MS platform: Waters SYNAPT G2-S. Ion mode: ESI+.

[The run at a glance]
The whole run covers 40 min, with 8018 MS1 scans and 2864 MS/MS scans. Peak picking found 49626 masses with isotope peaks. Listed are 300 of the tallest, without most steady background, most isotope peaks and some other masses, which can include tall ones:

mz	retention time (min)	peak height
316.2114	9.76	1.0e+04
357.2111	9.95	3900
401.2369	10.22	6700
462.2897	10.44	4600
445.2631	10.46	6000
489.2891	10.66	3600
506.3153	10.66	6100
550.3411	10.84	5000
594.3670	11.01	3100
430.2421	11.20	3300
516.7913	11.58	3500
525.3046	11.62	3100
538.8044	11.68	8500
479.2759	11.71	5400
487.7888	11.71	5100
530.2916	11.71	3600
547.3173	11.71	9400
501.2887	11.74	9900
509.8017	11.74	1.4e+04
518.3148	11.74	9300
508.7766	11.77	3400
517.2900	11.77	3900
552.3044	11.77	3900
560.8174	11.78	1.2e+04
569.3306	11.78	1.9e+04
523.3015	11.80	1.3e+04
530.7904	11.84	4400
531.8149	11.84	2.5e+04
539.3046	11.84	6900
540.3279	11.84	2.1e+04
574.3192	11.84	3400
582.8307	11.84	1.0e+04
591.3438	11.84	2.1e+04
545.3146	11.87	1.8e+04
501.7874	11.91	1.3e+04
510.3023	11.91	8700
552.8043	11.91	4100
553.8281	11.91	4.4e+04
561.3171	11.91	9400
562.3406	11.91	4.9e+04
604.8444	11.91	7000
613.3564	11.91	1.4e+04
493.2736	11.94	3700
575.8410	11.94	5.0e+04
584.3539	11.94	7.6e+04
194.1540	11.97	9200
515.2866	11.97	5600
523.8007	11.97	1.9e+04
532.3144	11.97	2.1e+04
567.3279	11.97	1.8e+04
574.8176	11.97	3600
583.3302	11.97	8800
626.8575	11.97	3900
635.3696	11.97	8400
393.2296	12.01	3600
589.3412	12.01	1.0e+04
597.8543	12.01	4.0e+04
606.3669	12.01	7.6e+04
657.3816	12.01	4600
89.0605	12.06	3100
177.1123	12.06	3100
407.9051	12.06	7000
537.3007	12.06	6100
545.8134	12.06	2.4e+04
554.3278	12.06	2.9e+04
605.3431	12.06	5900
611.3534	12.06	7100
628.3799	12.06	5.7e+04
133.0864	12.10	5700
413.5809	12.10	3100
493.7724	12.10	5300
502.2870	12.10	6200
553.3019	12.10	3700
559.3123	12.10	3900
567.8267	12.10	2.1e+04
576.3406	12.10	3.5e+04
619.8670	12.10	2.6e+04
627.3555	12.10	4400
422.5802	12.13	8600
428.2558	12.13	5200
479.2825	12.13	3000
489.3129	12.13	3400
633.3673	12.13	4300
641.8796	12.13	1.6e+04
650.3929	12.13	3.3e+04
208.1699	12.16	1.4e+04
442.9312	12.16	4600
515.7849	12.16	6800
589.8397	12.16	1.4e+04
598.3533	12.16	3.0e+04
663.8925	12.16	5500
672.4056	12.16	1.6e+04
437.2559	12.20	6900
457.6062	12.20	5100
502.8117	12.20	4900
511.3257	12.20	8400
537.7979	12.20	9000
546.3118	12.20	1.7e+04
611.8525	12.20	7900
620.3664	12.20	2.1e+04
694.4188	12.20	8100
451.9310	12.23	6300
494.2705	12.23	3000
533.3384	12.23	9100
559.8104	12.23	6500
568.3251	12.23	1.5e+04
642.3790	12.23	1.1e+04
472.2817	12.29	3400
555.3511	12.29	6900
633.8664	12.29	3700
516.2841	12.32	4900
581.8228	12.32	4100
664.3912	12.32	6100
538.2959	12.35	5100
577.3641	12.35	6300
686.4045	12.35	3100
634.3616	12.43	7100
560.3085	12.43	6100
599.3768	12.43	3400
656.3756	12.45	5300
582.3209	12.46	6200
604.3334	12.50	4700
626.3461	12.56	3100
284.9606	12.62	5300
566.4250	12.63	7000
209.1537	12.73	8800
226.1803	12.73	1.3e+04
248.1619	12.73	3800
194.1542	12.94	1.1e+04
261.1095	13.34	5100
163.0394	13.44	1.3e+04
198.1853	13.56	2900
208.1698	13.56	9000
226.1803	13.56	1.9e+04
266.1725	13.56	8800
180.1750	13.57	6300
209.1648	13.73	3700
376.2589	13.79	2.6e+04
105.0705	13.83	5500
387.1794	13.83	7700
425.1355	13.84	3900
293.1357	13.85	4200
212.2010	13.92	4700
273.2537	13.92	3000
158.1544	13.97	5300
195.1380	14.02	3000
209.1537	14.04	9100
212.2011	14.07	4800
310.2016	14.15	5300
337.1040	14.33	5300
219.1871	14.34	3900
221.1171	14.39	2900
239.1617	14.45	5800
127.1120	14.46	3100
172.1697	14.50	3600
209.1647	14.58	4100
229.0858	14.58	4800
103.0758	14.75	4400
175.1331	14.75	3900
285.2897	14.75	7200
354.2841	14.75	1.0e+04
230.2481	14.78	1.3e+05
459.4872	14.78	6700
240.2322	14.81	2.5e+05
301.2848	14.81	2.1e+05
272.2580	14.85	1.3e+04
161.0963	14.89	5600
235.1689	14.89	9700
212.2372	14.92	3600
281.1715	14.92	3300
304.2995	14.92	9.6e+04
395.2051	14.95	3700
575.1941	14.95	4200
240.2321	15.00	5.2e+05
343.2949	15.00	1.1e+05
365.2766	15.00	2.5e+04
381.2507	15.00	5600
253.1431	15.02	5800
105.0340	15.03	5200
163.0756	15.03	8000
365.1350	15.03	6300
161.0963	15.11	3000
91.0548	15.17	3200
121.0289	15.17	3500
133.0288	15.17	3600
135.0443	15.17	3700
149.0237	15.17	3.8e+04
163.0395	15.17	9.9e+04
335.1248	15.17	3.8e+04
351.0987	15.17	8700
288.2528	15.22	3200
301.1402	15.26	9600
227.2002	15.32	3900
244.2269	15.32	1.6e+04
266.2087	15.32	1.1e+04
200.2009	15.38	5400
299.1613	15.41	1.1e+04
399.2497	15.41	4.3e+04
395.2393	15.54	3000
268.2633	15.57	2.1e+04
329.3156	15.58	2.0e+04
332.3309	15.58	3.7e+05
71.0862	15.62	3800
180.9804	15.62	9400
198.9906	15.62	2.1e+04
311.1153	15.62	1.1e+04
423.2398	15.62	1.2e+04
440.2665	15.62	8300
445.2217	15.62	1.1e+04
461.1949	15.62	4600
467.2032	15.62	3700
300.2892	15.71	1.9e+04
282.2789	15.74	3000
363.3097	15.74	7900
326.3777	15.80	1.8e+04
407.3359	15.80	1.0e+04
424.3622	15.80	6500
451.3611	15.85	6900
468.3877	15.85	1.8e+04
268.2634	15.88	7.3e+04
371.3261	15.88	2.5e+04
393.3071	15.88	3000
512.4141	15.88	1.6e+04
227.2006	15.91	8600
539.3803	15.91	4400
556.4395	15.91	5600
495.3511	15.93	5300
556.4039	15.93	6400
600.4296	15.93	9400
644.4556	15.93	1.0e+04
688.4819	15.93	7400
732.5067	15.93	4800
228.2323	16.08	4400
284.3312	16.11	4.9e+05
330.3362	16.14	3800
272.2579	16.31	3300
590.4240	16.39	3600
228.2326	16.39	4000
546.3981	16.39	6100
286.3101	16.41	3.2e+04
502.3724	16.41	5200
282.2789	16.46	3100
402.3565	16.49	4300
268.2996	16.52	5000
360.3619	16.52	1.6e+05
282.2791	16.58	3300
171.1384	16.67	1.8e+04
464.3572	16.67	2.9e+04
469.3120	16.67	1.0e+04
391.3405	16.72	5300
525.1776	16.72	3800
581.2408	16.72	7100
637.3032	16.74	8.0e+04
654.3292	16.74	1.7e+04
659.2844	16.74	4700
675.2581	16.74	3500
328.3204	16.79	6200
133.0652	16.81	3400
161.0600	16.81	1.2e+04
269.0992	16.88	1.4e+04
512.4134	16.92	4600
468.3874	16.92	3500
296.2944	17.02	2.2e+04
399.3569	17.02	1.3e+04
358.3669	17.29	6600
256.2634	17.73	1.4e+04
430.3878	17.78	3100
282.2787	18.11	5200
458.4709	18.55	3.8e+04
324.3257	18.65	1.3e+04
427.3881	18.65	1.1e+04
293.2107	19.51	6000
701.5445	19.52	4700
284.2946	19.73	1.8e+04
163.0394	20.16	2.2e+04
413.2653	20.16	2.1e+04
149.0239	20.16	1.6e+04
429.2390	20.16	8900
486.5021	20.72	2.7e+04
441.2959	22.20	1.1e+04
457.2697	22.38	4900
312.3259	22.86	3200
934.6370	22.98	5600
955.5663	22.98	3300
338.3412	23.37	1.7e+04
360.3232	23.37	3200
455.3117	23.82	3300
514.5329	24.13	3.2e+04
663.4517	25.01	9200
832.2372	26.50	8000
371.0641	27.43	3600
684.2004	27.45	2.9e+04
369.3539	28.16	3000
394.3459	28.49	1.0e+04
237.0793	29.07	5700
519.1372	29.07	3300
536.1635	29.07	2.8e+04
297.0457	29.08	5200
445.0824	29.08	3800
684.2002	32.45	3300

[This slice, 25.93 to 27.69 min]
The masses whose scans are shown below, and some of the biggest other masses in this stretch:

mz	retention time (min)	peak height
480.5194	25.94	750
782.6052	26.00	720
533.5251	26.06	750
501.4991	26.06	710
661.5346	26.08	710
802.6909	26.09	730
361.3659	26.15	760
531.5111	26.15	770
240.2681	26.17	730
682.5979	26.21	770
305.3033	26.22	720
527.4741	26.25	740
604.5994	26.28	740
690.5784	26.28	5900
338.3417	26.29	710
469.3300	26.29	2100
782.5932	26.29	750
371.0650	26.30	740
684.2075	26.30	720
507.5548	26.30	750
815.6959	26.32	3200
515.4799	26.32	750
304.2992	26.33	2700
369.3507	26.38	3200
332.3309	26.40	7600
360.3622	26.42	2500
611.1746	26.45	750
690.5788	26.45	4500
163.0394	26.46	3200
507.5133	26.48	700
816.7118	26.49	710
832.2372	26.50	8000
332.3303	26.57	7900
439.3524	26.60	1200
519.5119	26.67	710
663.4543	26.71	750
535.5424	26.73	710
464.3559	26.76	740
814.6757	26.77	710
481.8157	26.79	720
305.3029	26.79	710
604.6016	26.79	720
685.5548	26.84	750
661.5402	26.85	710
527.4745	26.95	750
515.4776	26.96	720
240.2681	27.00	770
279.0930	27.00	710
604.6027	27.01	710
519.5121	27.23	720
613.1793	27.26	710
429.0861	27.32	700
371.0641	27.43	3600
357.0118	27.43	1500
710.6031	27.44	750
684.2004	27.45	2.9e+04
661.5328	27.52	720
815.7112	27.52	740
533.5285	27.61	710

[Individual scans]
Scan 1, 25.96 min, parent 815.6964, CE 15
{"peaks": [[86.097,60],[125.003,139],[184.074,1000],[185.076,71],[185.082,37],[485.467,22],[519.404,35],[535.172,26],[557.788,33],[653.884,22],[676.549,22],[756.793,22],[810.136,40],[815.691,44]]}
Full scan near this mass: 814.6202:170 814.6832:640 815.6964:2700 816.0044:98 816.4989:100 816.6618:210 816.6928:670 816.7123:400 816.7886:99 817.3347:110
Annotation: Level 3: SM 42:1;O2 | C47H95N2O6P | [M+H]+. Sum composition; the individual chains are not resolved.
Peaks:
  86.097 C5H12N+
  815.691 C47H96N2O6P+ (precursor)

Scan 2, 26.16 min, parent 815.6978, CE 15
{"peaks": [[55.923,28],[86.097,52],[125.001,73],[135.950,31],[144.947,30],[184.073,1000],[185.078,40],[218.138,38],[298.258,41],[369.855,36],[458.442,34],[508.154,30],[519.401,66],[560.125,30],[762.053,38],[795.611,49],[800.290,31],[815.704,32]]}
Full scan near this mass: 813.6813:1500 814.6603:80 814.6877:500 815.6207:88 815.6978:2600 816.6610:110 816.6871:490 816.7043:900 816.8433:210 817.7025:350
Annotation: Lipid: SM 42:1;O2 (C47H95N2O6P, [M+H]+).
Peaks:
  86.097 C5H12N+
  125.001 C2H6O4P+
  815.704 C47H96N2O6P+ (precursor)

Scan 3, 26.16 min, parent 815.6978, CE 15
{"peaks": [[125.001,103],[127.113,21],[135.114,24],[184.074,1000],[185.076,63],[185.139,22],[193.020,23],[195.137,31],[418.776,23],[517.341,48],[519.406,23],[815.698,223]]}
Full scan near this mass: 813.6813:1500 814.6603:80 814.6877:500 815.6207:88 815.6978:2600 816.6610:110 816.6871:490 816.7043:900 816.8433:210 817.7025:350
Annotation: Fragments are those of a sphingomyelin. Mass fits SM 42:1;O2, C47H95N2O6P, as [M+H]+.
Peaks:
  125.001 C2H6O4P+
  815.698 C47H96N2O6P+ (precursor)

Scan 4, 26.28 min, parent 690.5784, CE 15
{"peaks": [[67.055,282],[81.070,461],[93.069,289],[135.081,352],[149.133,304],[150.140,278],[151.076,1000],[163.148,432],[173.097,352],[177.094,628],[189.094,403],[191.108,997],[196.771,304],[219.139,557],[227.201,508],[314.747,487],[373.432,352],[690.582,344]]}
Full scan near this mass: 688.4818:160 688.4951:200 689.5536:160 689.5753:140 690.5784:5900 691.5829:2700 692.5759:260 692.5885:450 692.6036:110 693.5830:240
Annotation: Fragments with one fitting formula: 149.133 C11H17+, 67.055 C5H7+. No formula scored well. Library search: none.

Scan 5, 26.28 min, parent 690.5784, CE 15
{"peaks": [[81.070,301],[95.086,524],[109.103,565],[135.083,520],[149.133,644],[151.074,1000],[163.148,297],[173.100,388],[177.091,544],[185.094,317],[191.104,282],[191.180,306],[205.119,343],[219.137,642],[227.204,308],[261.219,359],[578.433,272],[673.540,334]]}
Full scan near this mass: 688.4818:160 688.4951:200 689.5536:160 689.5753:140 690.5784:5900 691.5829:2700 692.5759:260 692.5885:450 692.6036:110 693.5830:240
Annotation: Fragments with one fitting formula: 163.148 C12H19+, 149.133 C11H17+, 109.103 C8H13+, 95.086 C7H11+. No formula scored well. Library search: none.

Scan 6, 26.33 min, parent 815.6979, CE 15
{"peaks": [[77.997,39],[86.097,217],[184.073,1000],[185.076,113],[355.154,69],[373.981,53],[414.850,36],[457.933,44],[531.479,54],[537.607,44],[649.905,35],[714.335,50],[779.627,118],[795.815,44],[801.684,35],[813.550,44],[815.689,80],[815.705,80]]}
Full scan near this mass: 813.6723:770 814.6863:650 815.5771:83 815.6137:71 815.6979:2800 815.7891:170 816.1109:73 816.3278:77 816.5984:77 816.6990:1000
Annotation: SM 42:1;O2, C47H95N2O6P, [M+H]+; sphingomyelin by its class-specific fragments.
Peaks:
  86.097 C5H12N+
  537.607 C36H77N2+
  815.689 C47H96N2O6P+ (precursor)
  815.705 C47H96N2O6P+ (precursor)

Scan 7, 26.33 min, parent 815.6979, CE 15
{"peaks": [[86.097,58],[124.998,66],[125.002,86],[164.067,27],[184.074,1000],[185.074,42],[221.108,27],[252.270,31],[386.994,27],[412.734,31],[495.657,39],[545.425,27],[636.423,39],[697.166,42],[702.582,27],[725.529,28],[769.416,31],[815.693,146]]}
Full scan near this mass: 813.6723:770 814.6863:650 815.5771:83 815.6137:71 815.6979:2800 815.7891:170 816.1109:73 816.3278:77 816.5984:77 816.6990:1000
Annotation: Lipid: SM 42:1;O2 (C47H95N2O6P, [M+H]+).
Peaks:
  86.097 C5H12N+
  815.693 C47H96N2O6P+ (precursor)

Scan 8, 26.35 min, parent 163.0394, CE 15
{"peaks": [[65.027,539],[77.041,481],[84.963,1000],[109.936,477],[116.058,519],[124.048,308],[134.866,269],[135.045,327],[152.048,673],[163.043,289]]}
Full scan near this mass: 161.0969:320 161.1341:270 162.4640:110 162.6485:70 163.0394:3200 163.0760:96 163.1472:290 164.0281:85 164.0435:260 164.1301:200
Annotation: Best ion formula, uncertain: C9H7O3+. This scan alone may not settle the call. Some main peaks are unassigned, so the spectrum may be mixed.

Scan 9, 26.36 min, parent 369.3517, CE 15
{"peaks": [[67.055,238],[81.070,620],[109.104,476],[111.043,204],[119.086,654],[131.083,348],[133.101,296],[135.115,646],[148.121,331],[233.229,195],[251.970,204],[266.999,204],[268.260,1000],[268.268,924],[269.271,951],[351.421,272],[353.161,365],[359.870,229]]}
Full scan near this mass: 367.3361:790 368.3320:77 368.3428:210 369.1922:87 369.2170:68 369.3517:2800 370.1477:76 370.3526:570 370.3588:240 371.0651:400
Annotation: Best ion formula, uncertain: C27H45+. The call may need more than this one scan. Some main peaks are unassigned, so the spectrum may be mixed.

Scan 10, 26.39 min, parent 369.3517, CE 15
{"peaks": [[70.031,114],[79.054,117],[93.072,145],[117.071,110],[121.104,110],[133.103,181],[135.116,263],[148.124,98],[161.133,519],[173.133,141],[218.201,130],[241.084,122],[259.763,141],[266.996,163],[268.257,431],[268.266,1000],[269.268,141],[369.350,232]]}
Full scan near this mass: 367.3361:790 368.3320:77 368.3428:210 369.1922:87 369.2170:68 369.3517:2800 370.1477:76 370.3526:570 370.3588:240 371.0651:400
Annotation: Best ion formula, uncertain: C27H45+. The call may need more than this one scan. Some main peaks are unassigned, so the spectrum may be mixed.

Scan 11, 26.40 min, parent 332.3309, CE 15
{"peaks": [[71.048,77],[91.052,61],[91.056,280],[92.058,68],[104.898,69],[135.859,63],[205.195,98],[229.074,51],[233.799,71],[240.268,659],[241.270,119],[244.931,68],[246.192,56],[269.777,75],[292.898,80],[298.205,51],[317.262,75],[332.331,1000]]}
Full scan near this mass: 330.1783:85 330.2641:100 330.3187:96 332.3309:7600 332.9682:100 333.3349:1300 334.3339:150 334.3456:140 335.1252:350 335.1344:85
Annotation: Tentatively Benzyl-dimethyl-tetradecylammonium, CCCCCCCCCCCCCC[N+](C)(C)Cc1ccccc1 or a related isomer (C23H42N, [M]+).

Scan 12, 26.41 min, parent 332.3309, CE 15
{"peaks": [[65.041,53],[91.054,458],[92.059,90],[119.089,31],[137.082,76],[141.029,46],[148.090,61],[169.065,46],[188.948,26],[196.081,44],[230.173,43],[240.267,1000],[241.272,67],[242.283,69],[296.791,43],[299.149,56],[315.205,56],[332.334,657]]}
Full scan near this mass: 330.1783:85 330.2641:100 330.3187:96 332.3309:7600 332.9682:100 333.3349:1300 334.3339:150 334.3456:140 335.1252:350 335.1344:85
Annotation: Tentatively Benzyl-dimethyl-tetradecylammonium, CCCCCCCCCCCCCC[N+](C)(C)Cc1ccccc1 or a related isomer (C23H42N, [M]+). This scan alone may not settle the call.
Peaks:
  91.054 C7H7+
  240.267 C16H34N+ (loss of C7H8)
  242.283 C16H36N+ (loss of C7H6)
  332.334 C23H42N+ (precursor)

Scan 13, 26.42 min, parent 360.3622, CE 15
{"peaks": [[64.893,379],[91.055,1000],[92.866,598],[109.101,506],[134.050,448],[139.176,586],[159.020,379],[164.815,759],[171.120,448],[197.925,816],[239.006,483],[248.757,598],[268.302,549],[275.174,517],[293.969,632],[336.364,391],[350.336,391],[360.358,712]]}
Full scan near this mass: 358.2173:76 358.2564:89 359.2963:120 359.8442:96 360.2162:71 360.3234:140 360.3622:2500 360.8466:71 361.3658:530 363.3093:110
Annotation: Ion formula C25H46N+; adduct and structure open. This scan alone may not settle the call. Some main peaks are unassigned, so the spectrum may be mixed.

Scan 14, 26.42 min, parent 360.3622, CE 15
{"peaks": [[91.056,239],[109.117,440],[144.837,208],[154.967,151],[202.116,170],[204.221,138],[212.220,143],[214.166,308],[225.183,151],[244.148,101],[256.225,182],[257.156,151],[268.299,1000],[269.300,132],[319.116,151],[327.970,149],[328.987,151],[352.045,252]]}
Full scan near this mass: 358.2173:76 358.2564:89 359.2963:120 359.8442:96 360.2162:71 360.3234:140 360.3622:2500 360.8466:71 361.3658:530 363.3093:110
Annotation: Tentatively Cetalkonium, CCCCCCCCCCCCCCCC[N+](C)(C)Cc1ccccc1 or a related isomer (C25H46N, [M]+). Some main peaks are unassigned, so the spectrum may be mixed.

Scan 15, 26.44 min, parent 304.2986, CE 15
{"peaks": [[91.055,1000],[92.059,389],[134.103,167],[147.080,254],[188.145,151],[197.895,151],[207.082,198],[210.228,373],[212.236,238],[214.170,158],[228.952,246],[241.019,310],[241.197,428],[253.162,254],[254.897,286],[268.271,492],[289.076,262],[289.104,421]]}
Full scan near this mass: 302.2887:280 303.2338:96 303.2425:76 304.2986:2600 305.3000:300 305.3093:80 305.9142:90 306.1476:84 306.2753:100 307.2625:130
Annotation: Ion formula C21H38N+; adduct and structure open. This scan alone may not settle the call. Some main peaks are unassigned, so the spectrum may be mixed.

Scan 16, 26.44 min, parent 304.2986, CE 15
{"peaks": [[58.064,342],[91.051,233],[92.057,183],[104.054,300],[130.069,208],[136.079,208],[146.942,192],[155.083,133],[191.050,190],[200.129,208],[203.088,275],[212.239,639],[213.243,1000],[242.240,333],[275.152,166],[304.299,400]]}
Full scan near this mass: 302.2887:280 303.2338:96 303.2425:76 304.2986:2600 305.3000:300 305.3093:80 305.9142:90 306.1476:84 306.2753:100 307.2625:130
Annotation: Tentatively Benzododecinium, CCCCCCCCCCCC[N+](C)(C)Cc1ccccc1 or a related isomer (C21H38N, [M]+). Some main peaks are unassigned, so the spectrum may be mixed.

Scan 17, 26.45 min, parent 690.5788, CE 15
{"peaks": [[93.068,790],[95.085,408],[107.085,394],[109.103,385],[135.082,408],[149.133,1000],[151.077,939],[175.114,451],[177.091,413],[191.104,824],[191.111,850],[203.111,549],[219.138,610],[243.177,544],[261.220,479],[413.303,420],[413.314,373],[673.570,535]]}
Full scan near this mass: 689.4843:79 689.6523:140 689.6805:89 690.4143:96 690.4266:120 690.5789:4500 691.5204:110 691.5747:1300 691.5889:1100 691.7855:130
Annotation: Fragments with one fitting formula: 149.133 C11H17+. No formula scored well. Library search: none.

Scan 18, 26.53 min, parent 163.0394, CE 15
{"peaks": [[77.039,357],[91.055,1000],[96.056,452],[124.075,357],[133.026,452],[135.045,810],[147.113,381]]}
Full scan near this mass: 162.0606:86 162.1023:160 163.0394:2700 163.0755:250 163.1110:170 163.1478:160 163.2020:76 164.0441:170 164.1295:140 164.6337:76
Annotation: Best ion formula, uncertain: C9H7O3+. This scan alone may not settle the call.
Possible structures for C9H6O3 [M+H]+ (probability):
  4-Methylphthalic anhydride, Cc1ccc2c(c1)C(=O)OC2=O (0.07)
  c1cc2cocc2c2c1OCO2 (0.03)
  furo[3,4-f][1,3]benzodioxole, c1occ2cc3c(cc12)OCO3 (0.03)
  not listed (0.87)
Peaks:
  77.039 C6H5+ (loss of C3H2O3)
  91.055 C7H7+ (loss of C2O3)
  133.026 C8H5O2+ (loss of CH2O)
  135.045 C8H7O2+ (loss of CO)

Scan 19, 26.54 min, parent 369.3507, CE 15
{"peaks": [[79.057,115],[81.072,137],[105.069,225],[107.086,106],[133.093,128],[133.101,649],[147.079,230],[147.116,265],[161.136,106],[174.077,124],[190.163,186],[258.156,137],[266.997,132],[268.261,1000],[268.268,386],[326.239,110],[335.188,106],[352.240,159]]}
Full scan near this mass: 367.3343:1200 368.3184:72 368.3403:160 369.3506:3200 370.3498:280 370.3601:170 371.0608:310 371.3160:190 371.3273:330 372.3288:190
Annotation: Best ion formula, uncertain: C27H45+. The call may need more than this one scan. Some main peaks are unassigned, so the spectrum may be mixed.

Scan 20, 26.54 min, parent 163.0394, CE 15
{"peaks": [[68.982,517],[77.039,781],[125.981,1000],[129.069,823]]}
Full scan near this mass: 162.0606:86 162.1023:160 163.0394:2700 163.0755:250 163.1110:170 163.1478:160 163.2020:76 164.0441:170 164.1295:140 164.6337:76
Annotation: Best ion formula, uncertain: C9H7O3+. This scan alone may not settle the call. Some main peaks are unassigned, so the spectrum may be mixed.

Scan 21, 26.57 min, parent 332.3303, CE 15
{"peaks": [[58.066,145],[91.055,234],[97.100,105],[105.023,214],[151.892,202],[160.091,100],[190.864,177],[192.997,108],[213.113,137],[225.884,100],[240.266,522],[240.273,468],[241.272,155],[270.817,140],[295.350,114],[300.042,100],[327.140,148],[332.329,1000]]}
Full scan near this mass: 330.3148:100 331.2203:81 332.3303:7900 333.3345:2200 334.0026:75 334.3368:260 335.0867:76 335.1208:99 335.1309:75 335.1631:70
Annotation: Tentatively Benzyl-dimethyl-tetradecylammonium, CCCCCCCCCCCCCC[N+](C)(C)Cc1ccccc1 or a related isomer (C23H42N, [M]+).

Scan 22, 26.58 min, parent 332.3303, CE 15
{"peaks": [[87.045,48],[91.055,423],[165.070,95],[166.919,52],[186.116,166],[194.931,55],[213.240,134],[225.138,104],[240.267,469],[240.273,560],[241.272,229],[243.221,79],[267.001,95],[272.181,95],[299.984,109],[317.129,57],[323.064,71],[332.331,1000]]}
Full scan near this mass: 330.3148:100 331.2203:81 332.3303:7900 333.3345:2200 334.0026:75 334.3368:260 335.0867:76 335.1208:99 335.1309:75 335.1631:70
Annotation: Ion formula C23H42N+; adduct and structure open.

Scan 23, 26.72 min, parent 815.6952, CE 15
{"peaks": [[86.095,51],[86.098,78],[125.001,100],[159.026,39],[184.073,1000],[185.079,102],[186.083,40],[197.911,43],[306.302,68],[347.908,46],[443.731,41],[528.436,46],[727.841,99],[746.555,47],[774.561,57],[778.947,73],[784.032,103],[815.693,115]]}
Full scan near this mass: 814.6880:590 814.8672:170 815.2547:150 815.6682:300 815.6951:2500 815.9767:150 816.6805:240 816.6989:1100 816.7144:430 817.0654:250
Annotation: Fragments are those of a sphingomyelin. Mass fits SM 42:1;O2, C47H95N2O6P, as [M+H]+.
Peaks:
  86.095 C5H12N+
  125.001 C2H6O4P+
  815.693 C47H96N2O6P+ (precursor)

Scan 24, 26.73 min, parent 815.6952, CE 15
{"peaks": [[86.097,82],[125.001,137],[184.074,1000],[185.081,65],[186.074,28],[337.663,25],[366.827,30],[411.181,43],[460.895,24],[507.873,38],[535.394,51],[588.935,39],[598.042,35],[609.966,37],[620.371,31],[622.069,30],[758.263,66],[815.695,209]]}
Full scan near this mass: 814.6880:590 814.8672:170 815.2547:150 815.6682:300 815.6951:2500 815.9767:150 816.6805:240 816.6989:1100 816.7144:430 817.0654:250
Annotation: Fragments are those of a sphingomyelin. Mass fits SM 42:1;O2, C47H95N2O6P, as [M+H]+. Sum composition; the individual chains are not resolved.
Peaks:
  86.097 C5H12N+
  125.001 C2H6O4P+
  815.695 C47H96N2O6P+ (precursor)

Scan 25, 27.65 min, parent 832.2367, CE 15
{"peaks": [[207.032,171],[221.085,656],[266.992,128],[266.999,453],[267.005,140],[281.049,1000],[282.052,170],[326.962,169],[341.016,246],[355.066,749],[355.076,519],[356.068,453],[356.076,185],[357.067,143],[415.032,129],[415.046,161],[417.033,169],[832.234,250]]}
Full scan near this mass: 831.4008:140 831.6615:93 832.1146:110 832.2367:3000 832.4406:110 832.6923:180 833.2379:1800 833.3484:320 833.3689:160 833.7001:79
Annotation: Likely siloxane background ion. This scan alone may not settle the call.

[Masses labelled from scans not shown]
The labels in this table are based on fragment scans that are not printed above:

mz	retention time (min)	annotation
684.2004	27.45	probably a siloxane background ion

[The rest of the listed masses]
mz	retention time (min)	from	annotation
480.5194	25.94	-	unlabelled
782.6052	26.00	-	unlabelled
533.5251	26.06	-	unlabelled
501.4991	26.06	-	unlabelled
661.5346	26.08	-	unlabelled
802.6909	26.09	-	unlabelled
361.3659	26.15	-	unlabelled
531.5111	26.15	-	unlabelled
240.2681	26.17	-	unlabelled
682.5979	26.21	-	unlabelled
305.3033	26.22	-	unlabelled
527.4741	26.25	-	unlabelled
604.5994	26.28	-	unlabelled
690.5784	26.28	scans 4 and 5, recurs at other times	unlabelled (perhaps background, or a peak's tail)
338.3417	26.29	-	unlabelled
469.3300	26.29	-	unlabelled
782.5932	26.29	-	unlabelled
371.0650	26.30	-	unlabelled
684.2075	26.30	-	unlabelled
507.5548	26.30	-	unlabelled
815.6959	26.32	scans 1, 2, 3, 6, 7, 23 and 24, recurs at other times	SM 42:1;O2, C47H95N2O6P [M+H]+ (perhaps background, or a peak's tail)
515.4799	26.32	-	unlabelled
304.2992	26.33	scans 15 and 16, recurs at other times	tentatively Benzododecinium or an isomer, C21H38N [M]+ (the spectrum may be mixed), usually a lab contaminant (perhaps background, or a peak's tail)
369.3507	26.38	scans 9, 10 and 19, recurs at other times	tentatively C27H45+ (the spectrum may be mixed) (perhaps background, or a peak's tail)
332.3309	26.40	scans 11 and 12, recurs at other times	tentatively Benzyl-dimethyl-tetradecylammonium or an isomer, C23H42N [M]+, usually a lab contaminant (perhaps background, or a peak's tail)
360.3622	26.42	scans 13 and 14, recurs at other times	tentatively Cetalkonium or an isomer, C25H46N [M]+ (the spectrum may be mixed), usually a lab contaminant (perhaps background, or a peak's tail)
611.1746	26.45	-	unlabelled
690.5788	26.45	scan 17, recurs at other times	unlabelled (perhaps background, or a peak's tail)
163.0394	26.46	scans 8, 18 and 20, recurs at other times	tentatively C9H7O3+ (the spectrum may be mixed) (perhaps background, or a peak's tail)
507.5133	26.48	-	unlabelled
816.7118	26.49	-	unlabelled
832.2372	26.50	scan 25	probably a siloxane background ion
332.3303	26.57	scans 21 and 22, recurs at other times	tentatively Benzyl-dimethyl-tetradecylammonium or an isomer, C23H42N [M]+, usually a lab contaminant (perhaps background, or a peak's tail)
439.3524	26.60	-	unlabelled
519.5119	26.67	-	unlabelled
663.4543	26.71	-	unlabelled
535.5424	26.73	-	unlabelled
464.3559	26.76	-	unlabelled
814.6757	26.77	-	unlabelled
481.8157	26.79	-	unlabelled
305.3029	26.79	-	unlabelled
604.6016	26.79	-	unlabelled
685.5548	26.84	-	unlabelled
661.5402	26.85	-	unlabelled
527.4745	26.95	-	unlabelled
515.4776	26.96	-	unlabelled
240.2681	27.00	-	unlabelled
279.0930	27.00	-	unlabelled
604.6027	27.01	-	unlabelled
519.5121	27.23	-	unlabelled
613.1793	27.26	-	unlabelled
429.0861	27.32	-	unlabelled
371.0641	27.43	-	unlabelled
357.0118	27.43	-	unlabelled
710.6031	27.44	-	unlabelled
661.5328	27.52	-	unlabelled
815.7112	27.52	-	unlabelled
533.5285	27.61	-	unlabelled